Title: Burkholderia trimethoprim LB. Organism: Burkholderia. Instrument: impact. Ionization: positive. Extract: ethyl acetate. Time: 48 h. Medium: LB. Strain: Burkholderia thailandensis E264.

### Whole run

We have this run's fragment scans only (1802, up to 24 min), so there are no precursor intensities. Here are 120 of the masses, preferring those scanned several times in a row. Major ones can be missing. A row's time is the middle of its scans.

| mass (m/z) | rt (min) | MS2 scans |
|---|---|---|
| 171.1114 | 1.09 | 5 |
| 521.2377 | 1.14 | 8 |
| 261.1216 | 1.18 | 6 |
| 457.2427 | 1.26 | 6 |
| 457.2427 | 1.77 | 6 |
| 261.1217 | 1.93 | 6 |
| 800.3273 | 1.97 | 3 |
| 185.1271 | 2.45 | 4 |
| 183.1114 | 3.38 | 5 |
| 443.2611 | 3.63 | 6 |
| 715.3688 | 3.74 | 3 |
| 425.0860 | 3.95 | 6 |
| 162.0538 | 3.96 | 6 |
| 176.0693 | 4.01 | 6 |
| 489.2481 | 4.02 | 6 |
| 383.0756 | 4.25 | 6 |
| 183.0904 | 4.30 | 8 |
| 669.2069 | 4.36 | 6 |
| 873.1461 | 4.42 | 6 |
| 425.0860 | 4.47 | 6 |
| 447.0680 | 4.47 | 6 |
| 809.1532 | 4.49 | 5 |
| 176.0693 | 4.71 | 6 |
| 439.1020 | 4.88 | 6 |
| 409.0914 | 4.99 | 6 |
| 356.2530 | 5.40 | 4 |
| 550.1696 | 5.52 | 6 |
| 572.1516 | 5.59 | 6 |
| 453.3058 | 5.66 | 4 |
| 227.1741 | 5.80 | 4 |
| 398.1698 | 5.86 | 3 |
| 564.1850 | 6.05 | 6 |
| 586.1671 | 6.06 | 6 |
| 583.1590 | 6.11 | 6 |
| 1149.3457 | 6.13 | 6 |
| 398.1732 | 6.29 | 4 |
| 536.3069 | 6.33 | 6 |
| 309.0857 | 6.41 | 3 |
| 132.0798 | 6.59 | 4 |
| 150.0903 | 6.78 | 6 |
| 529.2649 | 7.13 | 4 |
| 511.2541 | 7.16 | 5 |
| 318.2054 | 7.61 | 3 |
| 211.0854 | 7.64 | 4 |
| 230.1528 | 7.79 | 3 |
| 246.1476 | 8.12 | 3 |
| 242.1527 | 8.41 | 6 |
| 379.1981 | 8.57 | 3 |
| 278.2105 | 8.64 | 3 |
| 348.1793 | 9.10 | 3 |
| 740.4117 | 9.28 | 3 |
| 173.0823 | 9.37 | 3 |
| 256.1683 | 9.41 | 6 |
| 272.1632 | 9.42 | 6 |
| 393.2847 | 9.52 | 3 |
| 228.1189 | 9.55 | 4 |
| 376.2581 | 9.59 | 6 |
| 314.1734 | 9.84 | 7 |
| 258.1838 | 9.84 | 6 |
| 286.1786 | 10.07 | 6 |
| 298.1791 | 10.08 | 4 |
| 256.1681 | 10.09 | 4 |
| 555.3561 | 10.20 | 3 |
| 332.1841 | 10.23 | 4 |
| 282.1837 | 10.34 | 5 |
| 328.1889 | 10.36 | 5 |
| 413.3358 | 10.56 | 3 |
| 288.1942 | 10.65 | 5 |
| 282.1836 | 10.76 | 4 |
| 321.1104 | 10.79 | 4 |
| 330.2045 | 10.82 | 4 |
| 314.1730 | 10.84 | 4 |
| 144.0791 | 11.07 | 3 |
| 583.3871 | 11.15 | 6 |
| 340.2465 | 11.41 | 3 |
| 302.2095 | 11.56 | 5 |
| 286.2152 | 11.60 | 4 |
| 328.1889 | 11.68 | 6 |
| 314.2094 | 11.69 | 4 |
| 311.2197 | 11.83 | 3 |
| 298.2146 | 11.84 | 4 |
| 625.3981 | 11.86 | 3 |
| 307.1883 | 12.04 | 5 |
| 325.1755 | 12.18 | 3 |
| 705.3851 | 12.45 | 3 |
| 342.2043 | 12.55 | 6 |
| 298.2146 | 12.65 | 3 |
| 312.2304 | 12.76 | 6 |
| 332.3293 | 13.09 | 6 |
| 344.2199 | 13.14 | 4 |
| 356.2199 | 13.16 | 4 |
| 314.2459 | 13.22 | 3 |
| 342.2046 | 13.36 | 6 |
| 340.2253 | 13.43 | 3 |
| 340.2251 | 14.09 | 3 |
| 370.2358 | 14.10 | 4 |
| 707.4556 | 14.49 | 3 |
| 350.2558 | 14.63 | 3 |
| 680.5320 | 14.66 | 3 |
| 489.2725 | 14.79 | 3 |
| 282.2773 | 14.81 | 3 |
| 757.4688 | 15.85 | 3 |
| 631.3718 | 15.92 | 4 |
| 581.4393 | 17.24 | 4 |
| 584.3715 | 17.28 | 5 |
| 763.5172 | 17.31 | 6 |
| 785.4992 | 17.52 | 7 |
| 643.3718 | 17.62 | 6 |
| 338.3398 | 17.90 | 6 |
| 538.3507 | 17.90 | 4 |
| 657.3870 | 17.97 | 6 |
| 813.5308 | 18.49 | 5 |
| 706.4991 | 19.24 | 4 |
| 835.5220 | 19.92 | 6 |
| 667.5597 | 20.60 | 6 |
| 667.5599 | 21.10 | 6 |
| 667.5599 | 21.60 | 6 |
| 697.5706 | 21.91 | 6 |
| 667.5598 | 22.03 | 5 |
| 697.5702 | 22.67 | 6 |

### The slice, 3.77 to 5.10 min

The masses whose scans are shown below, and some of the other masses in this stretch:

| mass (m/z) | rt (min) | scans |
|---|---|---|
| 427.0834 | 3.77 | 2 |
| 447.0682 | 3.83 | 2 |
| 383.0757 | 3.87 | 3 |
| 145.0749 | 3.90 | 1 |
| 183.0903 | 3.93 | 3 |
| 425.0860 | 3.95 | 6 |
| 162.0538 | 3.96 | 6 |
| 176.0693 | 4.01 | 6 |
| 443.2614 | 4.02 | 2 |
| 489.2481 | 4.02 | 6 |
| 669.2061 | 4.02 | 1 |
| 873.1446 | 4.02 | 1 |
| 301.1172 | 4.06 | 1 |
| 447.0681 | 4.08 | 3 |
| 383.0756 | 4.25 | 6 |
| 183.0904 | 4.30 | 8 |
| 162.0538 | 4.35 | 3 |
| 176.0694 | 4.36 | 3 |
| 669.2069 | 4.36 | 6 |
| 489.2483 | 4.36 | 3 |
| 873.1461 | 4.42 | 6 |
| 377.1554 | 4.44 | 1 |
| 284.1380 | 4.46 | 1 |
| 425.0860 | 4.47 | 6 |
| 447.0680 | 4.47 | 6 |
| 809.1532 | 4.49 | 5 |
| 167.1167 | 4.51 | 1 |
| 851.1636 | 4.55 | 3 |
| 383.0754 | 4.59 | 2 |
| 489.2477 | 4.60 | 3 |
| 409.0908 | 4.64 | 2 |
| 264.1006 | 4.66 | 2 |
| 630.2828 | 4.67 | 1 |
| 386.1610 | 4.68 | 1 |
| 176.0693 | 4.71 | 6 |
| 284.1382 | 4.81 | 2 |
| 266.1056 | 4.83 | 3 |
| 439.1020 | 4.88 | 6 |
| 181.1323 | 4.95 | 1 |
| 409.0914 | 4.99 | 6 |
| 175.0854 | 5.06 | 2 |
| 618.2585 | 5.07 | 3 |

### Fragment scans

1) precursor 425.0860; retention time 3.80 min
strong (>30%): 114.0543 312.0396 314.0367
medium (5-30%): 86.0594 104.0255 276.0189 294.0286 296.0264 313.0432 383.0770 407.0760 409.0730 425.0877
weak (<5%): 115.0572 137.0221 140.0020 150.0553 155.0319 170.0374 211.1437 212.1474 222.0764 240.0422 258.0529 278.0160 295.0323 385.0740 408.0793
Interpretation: [M+H]+ of C16H22Cl2N2O7; best candidate, uncertain: CC(=O)NC(C)C(=O)NC1C2C(=C(O)CC(O)C2O)C(=O)OC1(C)C(Cl)Cl.
Peak formulas, by exact mass: 86.0594 = C4H8NO+ | 104.0255 = C4H7ClN+ | 114.0543 = C5H8NO2+ | 294.0286 = C11H14Cl2NO4+ (loss of C5H9NO3) | 312.0396 = C11H16Cl2NO5+ (loss of C5H7NO2) | 407.0760 = C16H21Cl2N2O6+ (loss of H2O) | 425.0877 = C16H23Cl2N2O7+ (precursor)
Possible structures for C16H22Cl2N2O7 [M+H]+ (probability): CC(=O)NC(C)C(=O)NC1C2C(=C(O)CC(O)C2O)C(=O)OC1(C)C(Cl)Cl 57% | not listed 43%

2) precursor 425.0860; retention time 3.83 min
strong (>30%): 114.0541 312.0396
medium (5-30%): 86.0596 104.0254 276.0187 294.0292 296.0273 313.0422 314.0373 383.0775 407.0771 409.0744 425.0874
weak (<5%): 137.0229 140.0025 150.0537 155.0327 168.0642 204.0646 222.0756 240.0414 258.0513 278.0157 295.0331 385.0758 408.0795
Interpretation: [M+H]+ of C16H22Cl2N2O7; best candidate, uncertain: CC(=O)NC(C)C(=O)NC1C2C(=C(O)CC(O)C2O)C(=O)OC1(C)C(Cl)Cl.
Peak formulas, by exact mass: 86.0596 = C4H8NO+ | 104.0254 = C4H7ClN+ | 114.0541 = C5H8NO2+ | 294.0292 = C14H12Cl2N2O+• | 296.0273 = C7H16Cl2NO7+ (loss of C9H7N) | 312.0396 = C11H16Cl2NO5+ (loss of C5H7NO2) | 425.0874 = C16H23Cl2N2O7+ (precursor)
Possible structures for C16H22Cl2N2O7 [M+H]+ (probability): CC(=O)NC(C)C(=O)NC1C2C(=C(O)CC(O)C2O)C(=O)OC1(C)C(Cl)Cl 57% | not listed 43%

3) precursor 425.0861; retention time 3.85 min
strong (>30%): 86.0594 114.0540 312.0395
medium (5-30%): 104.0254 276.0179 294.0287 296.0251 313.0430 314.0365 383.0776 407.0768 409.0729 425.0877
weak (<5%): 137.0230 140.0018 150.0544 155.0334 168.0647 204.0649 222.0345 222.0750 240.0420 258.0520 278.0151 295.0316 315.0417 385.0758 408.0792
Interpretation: [M+H]+ of C16H22Cl2N2O7; best candidate, uncertain: CC(=O)NC(C)C(=O)NC1C2C(=C(O)CC(O)C2O)C(=O)OC1(C)C(Cl)Cl.
Peak formulas, by exact mass: 86.0594 = C4H8NO+ | 104.0254 = C4H7ClN+ | 114.0540 = C5H8NO2+ | 140.0018 = C4H8Cl2N+ | 150.0544 = C8H8NO2+ | 155.0334 = C7H7O4+ | 258.0520 = C11H13ClNO4+ (loss of C5H10ClNO3) | 276.0179 = C11H12Cl2NO3+ (loss of C5H11NO4) | 294.0287 = C11H14Cl2NO4+ (loss of C5H9NO3) | 312.0395 = C11H16Cl2NO5+ (loss of C5H7NO2) | 425.0877 = C16H23Cl2N2O7+ (precursor)
Possible structures for C16H22Cl2N2O7 [M+H]+ (probability): CC(=O)NC(C)C(=O)NC1C2C(=C(O)CC(O)C2O)C(=O)OC1(C)C(Cl)Cl 56% | not listed 44%

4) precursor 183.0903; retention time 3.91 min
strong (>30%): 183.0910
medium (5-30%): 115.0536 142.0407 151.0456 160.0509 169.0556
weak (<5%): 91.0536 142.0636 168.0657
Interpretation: C12H10N2, seen as [M+H]+; assigned to Harman, Cc1nccc2c1[nH]c1ccccc12.

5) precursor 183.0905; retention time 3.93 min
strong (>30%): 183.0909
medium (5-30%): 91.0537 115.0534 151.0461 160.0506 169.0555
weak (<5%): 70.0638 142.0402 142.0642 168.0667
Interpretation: C12H10N2, seen as [M+H]+; assigned to Harman, Cc1nccc2c1[nH]c1ccccc12.

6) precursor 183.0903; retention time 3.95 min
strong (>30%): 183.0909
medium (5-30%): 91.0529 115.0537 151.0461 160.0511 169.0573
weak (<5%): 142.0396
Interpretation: Likely Harman, Cc1nccc2c1[nH]c1ccccc12 (C12H10N2, [M+H]+).

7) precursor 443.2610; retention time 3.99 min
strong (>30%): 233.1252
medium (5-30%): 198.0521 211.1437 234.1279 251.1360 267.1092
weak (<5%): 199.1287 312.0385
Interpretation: Ion formula C22H36N4NaO4+; adduct and structure open.
Peak formulas, by exact mass: 198.0521 = C10H9NNaO2+ | 199.1287 = C9H20NaO3+ | 233.1252 = C11H18N2NaO2+ | 251.1360 = C11H20N2NaO3+ (loss of C11H16N2O) | 267.1092 = C14H16N2NaO2+ (loss of C8H20N2O2)

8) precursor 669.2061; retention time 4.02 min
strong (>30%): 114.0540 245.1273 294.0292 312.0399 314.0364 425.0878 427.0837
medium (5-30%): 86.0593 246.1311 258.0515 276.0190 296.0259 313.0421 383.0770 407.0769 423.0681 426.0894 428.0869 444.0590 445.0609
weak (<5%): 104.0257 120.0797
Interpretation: Fragments with one fitting formula: 114.0540 C5H8NO2+, 86.0593 C4H8NO+.

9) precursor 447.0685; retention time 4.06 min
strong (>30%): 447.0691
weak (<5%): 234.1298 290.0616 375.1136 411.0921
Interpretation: Ion formula C16H22Cl2N2NaO7+; adduct and structure open. Another ion of the same compound would help confirm this.

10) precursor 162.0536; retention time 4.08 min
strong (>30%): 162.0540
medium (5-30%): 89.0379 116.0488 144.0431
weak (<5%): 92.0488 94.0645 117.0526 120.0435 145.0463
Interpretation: Likely formula C9H7NO2 ([M+H]+, ion C9H8NO2+). Class: Quinolines and derivatives.
Peak formulas, by exact mass: 89.0379 = C7H5+ (loss of C2H3NO2) | 92.0488 = C6H6N+ (loss of C3H2O2) | 116.0488 = C8H6N+ (loss of CH2O2) | 120.0435 = C7H6NO+ (loss of C2H2O) | 144.0431 = C9H6NO+ (loss of H2O) | 162.0540 = C9H8NO2+ (precursor)

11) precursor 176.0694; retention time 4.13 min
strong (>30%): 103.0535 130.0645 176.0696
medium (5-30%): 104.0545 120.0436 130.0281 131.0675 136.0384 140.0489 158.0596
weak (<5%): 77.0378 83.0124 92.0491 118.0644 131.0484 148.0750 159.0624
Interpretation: Likely formula C10H9NO2 ([M+H]+, ion C10H10NO2+). Class: Quinolines and derivatives.
Peak formulas, by exact mass: 83.0124 = C4H3O2+ (loss of C6H7N) | 92.0491 = C6H6N+ (loss of C4H4O2) | 103.0535 = C8H7+ (loss of C2H3NO2) | 118.0644 = C8H8N+ (loss of C2H2O2) | 120.0436 = C7H6NO+ (loss of C3H4O) | 130.0645 = C9H8N+ (loss of CH2O2) | 136.0384 = C7H6NO2+ (loss of C3H4) | 140.0489 = C10H6N+ (loss of 2 H2O) | 158.0596 = C10H8NO+ (loss of H2O) | 176.0696 = C10H10NO2+ (precursor)
Possible structures for C10H9NO2 [M+H]+ (probability): 4-hydroxy-3-methyl-1H-quinolin-2-one, Cc1c(O)c2ccccc2[nH]c1=O 35% | 7-hydroxy-8-methyl-1H-quinolin-2-one, Cc1c(O)ccc2ccc(=O)[nH]c12 3% | not listed 62%

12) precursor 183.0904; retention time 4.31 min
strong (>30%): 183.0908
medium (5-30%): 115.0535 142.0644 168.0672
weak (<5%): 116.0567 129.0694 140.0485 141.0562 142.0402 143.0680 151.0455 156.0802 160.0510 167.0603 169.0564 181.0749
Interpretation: C12H10N2, seen as [M+H]+; assigned to Harman, Cc1nccc2c1[nH]c1ccccc12. Class: Harmala alkaloids.
Peak formulas, by exact mass: 115.0535 = C9H7+ (loss of C3H4N2) | 142.0644 = C10H8N+ (loss of C2H3N) | 167.0603 = C11H7N2+ (loss of CH4) | 168.0672 = C11H8N2+• | 183.0908 = C12H11N2+ (precursor)
Possible structures for C12H10N2 [M+H]+ (probability): Harman, Cc1nccc2c1[nH]c1ccccc12 93% | not listed 7%

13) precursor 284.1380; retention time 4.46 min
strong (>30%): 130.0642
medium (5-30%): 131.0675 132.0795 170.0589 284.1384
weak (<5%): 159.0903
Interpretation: Neutral formula C16H17N3O2 ([M+H]+); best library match cyclo(L-Trp-L-Pro), SMILES O=C1NC(Cc2c[nH]c3ccccc23)C(=O)N2CCCC12.
Peak formulas, by exact mass: 130.0642 = C9H8N+ indolylmethyl (quinolinium) | 132.0795 = C9H10N+ (*Cc1c[nH]c2ccccc12) | 159.0903 = C10H11N2+ tryptophan immonium | 170.0589 = C11H8NO+ (loss of C5H10N2O) | 284.1384 = C16H18N3O2+ (precursor)

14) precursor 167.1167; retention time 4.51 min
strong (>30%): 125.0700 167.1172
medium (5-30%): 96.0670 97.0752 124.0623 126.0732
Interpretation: Likely formula C9H14N2O ([M+H]+, ion C9H15N2O+).
Peak formulas, by exact mass: 97.0752 = C5H9N2+ (loss of C4H6O) | 124.0623 = C6H8N2O+• | 125.0700 = C6H9N2O+ (loss of C3H6) | 167.1172 = C9H15N2O+ (precursor)
Possible structures for C9H14N2O [M+H]+ (probability): 3-Isobutyl-2-methoxypyrazine, COc1nccnc1CC(C)C 42% | 5-methyl-3-(2-methylpropyl)-1H-pyrazin-2-one, Cc1c[nH]c(=O)c(CC(C)C)n1 8% | 1-methyl-3-(2-methylpropyl)pyrazin-2-one, CC(C)Cc1nccn(C)c1=O 5% | Cc1cnc(CC(C)C)c(=O)[nH]1 (in silico) 3% | Cc1ncc(CC(C)C)nc1O (in silico) 3% | not listed 39%

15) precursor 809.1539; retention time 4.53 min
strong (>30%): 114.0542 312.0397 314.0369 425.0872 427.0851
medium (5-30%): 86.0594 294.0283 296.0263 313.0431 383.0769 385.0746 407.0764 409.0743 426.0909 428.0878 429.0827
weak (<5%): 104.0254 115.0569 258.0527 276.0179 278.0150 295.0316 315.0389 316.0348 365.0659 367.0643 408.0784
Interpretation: Fragments with one fitting formula: 114.0542 C5H8NO2+, 86.0594 C4H8NO+.

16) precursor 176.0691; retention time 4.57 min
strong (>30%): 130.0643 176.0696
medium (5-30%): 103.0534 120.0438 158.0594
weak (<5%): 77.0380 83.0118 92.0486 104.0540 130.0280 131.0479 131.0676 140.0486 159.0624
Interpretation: Likely formula C10H9NO2 ([M+H]+, ion C10H10NO2+).
Peak formulas, by exact mass: 83.0118 = C4H3O2+ (loss of C6H7N) | 92.0486 = C6H6N+ (loss of C4H4O2) | 103.0534 = C8H7+ (loss of C2H3NO2) | 120.0438 = C7H6NO+ (loss of C3H4O) | 130.0643 = C9H8N+ (loss of CH2O2) | 131.0479 = C9H7O+ (loss of CH3NO) | 140.0486 = C10H6N+ (loss of 2 H2O) | 158.0594 = C10H8NO+ (loss of H2O) | 176.0696 = C10H10NO2+ (precursor)
Possible structures for C10H9NO2 [M+H]+ (probability): 4-hydroxy-3-methyl-1H-quinolin-2-one, Cc1c(O)c2ccccc2[nH]c1=O 35% | 7-hydroxy-8-methyl-1H-quinolin-2-one, Cc1c(O)ccc2ccc(=O)[nH]c12 3% | not listed 62%

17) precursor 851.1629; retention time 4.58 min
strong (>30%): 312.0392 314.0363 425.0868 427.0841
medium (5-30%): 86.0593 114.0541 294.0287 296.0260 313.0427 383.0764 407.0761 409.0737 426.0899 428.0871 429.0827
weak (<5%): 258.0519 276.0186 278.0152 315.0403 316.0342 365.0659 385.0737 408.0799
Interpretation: Fragments with one fitting formula: 114.0541 C5H8NO2+, 86.0593 C4H8NO+.

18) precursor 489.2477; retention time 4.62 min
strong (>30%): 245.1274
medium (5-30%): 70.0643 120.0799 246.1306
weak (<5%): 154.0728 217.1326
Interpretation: Ion formula C28H33N4O4+; adduct and structure open.
Peak formulas, by exact mass: 70.0643 = C4H8N+ | 120.0799 = C8H10N+ | 245.1274 = C14H17N2O2+

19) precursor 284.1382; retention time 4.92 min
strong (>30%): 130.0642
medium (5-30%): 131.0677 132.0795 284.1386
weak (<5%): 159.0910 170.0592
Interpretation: [M+H]+ of cyclo(L-Trp-L-Pro) (C16H17N3O2); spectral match. O=C1NC(Cc2c[nH]c3ccccc23)C(=O)N2CCCC12.
Peak formulas, by exact mass: 130.0642 = C9H8N+ indolylmethyl (quinolinium) | 132.0795 = C9H10N+ (*Cc1c[nH]c2ccccc12) | 159.0910 = C10H11N2+ tryptophan immonium | 170.0592 = C11H8NO+ (loss of C5H10N2O) | 284.1386 = C16H18N3O2+ (precursor)

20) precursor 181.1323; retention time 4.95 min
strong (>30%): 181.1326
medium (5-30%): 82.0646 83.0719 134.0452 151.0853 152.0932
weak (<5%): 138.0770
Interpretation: Likely formula C10H16N2O ([M+H]+, ion C10H17N2O+).
Peak formulas, by exact mass: 82.0646 = C5H8N+ (loss of C5H9NO) | 151.0853 = C8H11N2O+ (loss of C2H6) | 152.0932 = C8H12N2O+• | 181.1326 = C10H17N2O+ (precursor)
Possible structures for C10H16N2O [M+H]+ (probability): 5-sec-Butyl-3-methoxy-2-methylpyrazine, CCC(C)c1cnc(C)c(OC)n1 17% | 2-butan-2-yl-1,6-dimethylpyrimidin-4-one, CCC(C)c1nc(=O)cc(C)n1C 10% | CCC(C)c1nc(C)cnc1OC 3% | not listed 70%

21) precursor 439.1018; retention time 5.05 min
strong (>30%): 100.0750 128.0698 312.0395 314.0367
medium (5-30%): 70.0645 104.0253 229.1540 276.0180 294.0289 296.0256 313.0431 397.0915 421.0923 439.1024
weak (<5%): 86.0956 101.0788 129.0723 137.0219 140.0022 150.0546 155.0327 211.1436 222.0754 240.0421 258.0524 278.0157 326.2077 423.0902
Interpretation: Precursor loses H2O to 421.0923. Fragments with one fitting formula: 128.0698 C6H10NO2+, 100.0750 C5H10NO+, 70.0645 C4H8N+. Candidate ion formulas, none certain: C19H20N4NaO5S+, score 0.17.

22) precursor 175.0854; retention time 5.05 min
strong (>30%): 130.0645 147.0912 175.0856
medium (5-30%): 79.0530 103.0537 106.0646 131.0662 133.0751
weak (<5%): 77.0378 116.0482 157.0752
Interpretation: Likely edaravone, CC1=NN(c2ccccc2)C(=O)C1 (C10H10N2O, [M+H]+).
Peak formulas, by exact mass: 77.0378 = C6H5+ phenyl | 79.0530 = C6H7+ (*c1ccccc1) | 103.0537 = C8H7+ (loss of C2H4N2O) | 106.0646 = C7H8N+ (loss of C3H3NO) | 116.0482 = C8H6N+ (loss of C2H5NO) | 130.0645 = C9H8N+ (loss of CH3NO) | 133.0751 = C8H9N2+ (loss of C2H2O) | 147.0912 = C9H11N2+ (loss of CO) | 157.0752 = C10H9N2+ (loss of H2O) | 175.0856 = C10H11N2O+ (precursor)
Possible structures for C10H10N2O [M+H]+ (probability): edaravone, CC1=NN(c2ccccc2)C(=O)C1 87% | 6-Phenyl-2,3,4,5-tetrahydropyridazin-3-one, O=C1CCC(c2ccccc2)=NN1 5% | not listed 8%

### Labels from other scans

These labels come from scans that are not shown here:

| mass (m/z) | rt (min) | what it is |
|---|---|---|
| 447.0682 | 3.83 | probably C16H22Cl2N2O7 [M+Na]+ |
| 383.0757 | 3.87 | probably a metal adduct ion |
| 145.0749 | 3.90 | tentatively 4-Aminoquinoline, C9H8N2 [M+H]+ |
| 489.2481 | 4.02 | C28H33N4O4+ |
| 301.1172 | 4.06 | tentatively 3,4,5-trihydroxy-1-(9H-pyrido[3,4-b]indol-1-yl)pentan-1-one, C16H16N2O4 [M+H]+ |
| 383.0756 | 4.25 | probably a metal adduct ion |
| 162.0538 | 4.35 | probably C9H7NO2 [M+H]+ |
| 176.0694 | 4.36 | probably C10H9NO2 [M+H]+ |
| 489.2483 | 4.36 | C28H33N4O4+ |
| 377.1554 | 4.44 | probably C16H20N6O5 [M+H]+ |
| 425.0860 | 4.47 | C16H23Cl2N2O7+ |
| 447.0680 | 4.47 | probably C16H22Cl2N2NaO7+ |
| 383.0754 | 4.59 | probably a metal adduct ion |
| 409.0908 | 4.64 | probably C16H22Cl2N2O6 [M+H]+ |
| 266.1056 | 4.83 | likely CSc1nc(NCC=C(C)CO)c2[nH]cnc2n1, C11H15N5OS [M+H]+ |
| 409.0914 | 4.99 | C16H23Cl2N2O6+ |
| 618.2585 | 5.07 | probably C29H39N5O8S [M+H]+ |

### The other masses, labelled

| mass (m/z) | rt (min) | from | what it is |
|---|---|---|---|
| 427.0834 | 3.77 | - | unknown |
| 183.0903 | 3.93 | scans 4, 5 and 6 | likely Harman, C12H10N2 [M+H]+ |
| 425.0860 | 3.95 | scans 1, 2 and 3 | tentatively CC(=O)NC(C)C(=O)NC1C2C(=C(O)CC(O)C2O)C(=O)OC1(C)C(Cl)Cl, C16H22Cl2N2O7 [M+H]+ |
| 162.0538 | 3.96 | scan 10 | probably C9H7NO2 [M+H]+ |
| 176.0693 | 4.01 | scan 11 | probably C10H9NO2 [M+H]+ |
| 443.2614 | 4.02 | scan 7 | C22H36N4NaO4+ |
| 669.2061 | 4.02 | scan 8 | unknown |
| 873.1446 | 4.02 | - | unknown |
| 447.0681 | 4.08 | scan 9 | probably C16H22Cl2N2NaO7+ |
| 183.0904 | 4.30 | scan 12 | Harman, C12H10N2 [M+H]+ |
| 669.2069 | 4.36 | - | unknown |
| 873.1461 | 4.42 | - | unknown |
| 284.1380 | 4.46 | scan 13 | putatively cyclo(L-Trp-L-Pro), C16H17N3O2 [M+H]+ |
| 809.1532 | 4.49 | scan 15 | unknown |
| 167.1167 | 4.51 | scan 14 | probably C9H14N2O [M+H]+ |
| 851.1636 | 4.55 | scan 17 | unknown |
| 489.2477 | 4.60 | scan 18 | C28H33N4O4+ |
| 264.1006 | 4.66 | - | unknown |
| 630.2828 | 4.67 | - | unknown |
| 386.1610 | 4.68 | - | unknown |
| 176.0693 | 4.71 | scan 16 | probably C10H9NO2 [M+H]+ |
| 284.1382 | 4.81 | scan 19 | putatively cyclo(L-Trp-L-Pro), C16H17N3O2 [M+H]+ |
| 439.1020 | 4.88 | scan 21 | unknown |
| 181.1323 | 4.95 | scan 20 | probably C10H16N2O [M+H]+ |
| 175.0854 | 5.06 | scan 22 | likely edaravone, C10H10N2O [M+H]+ |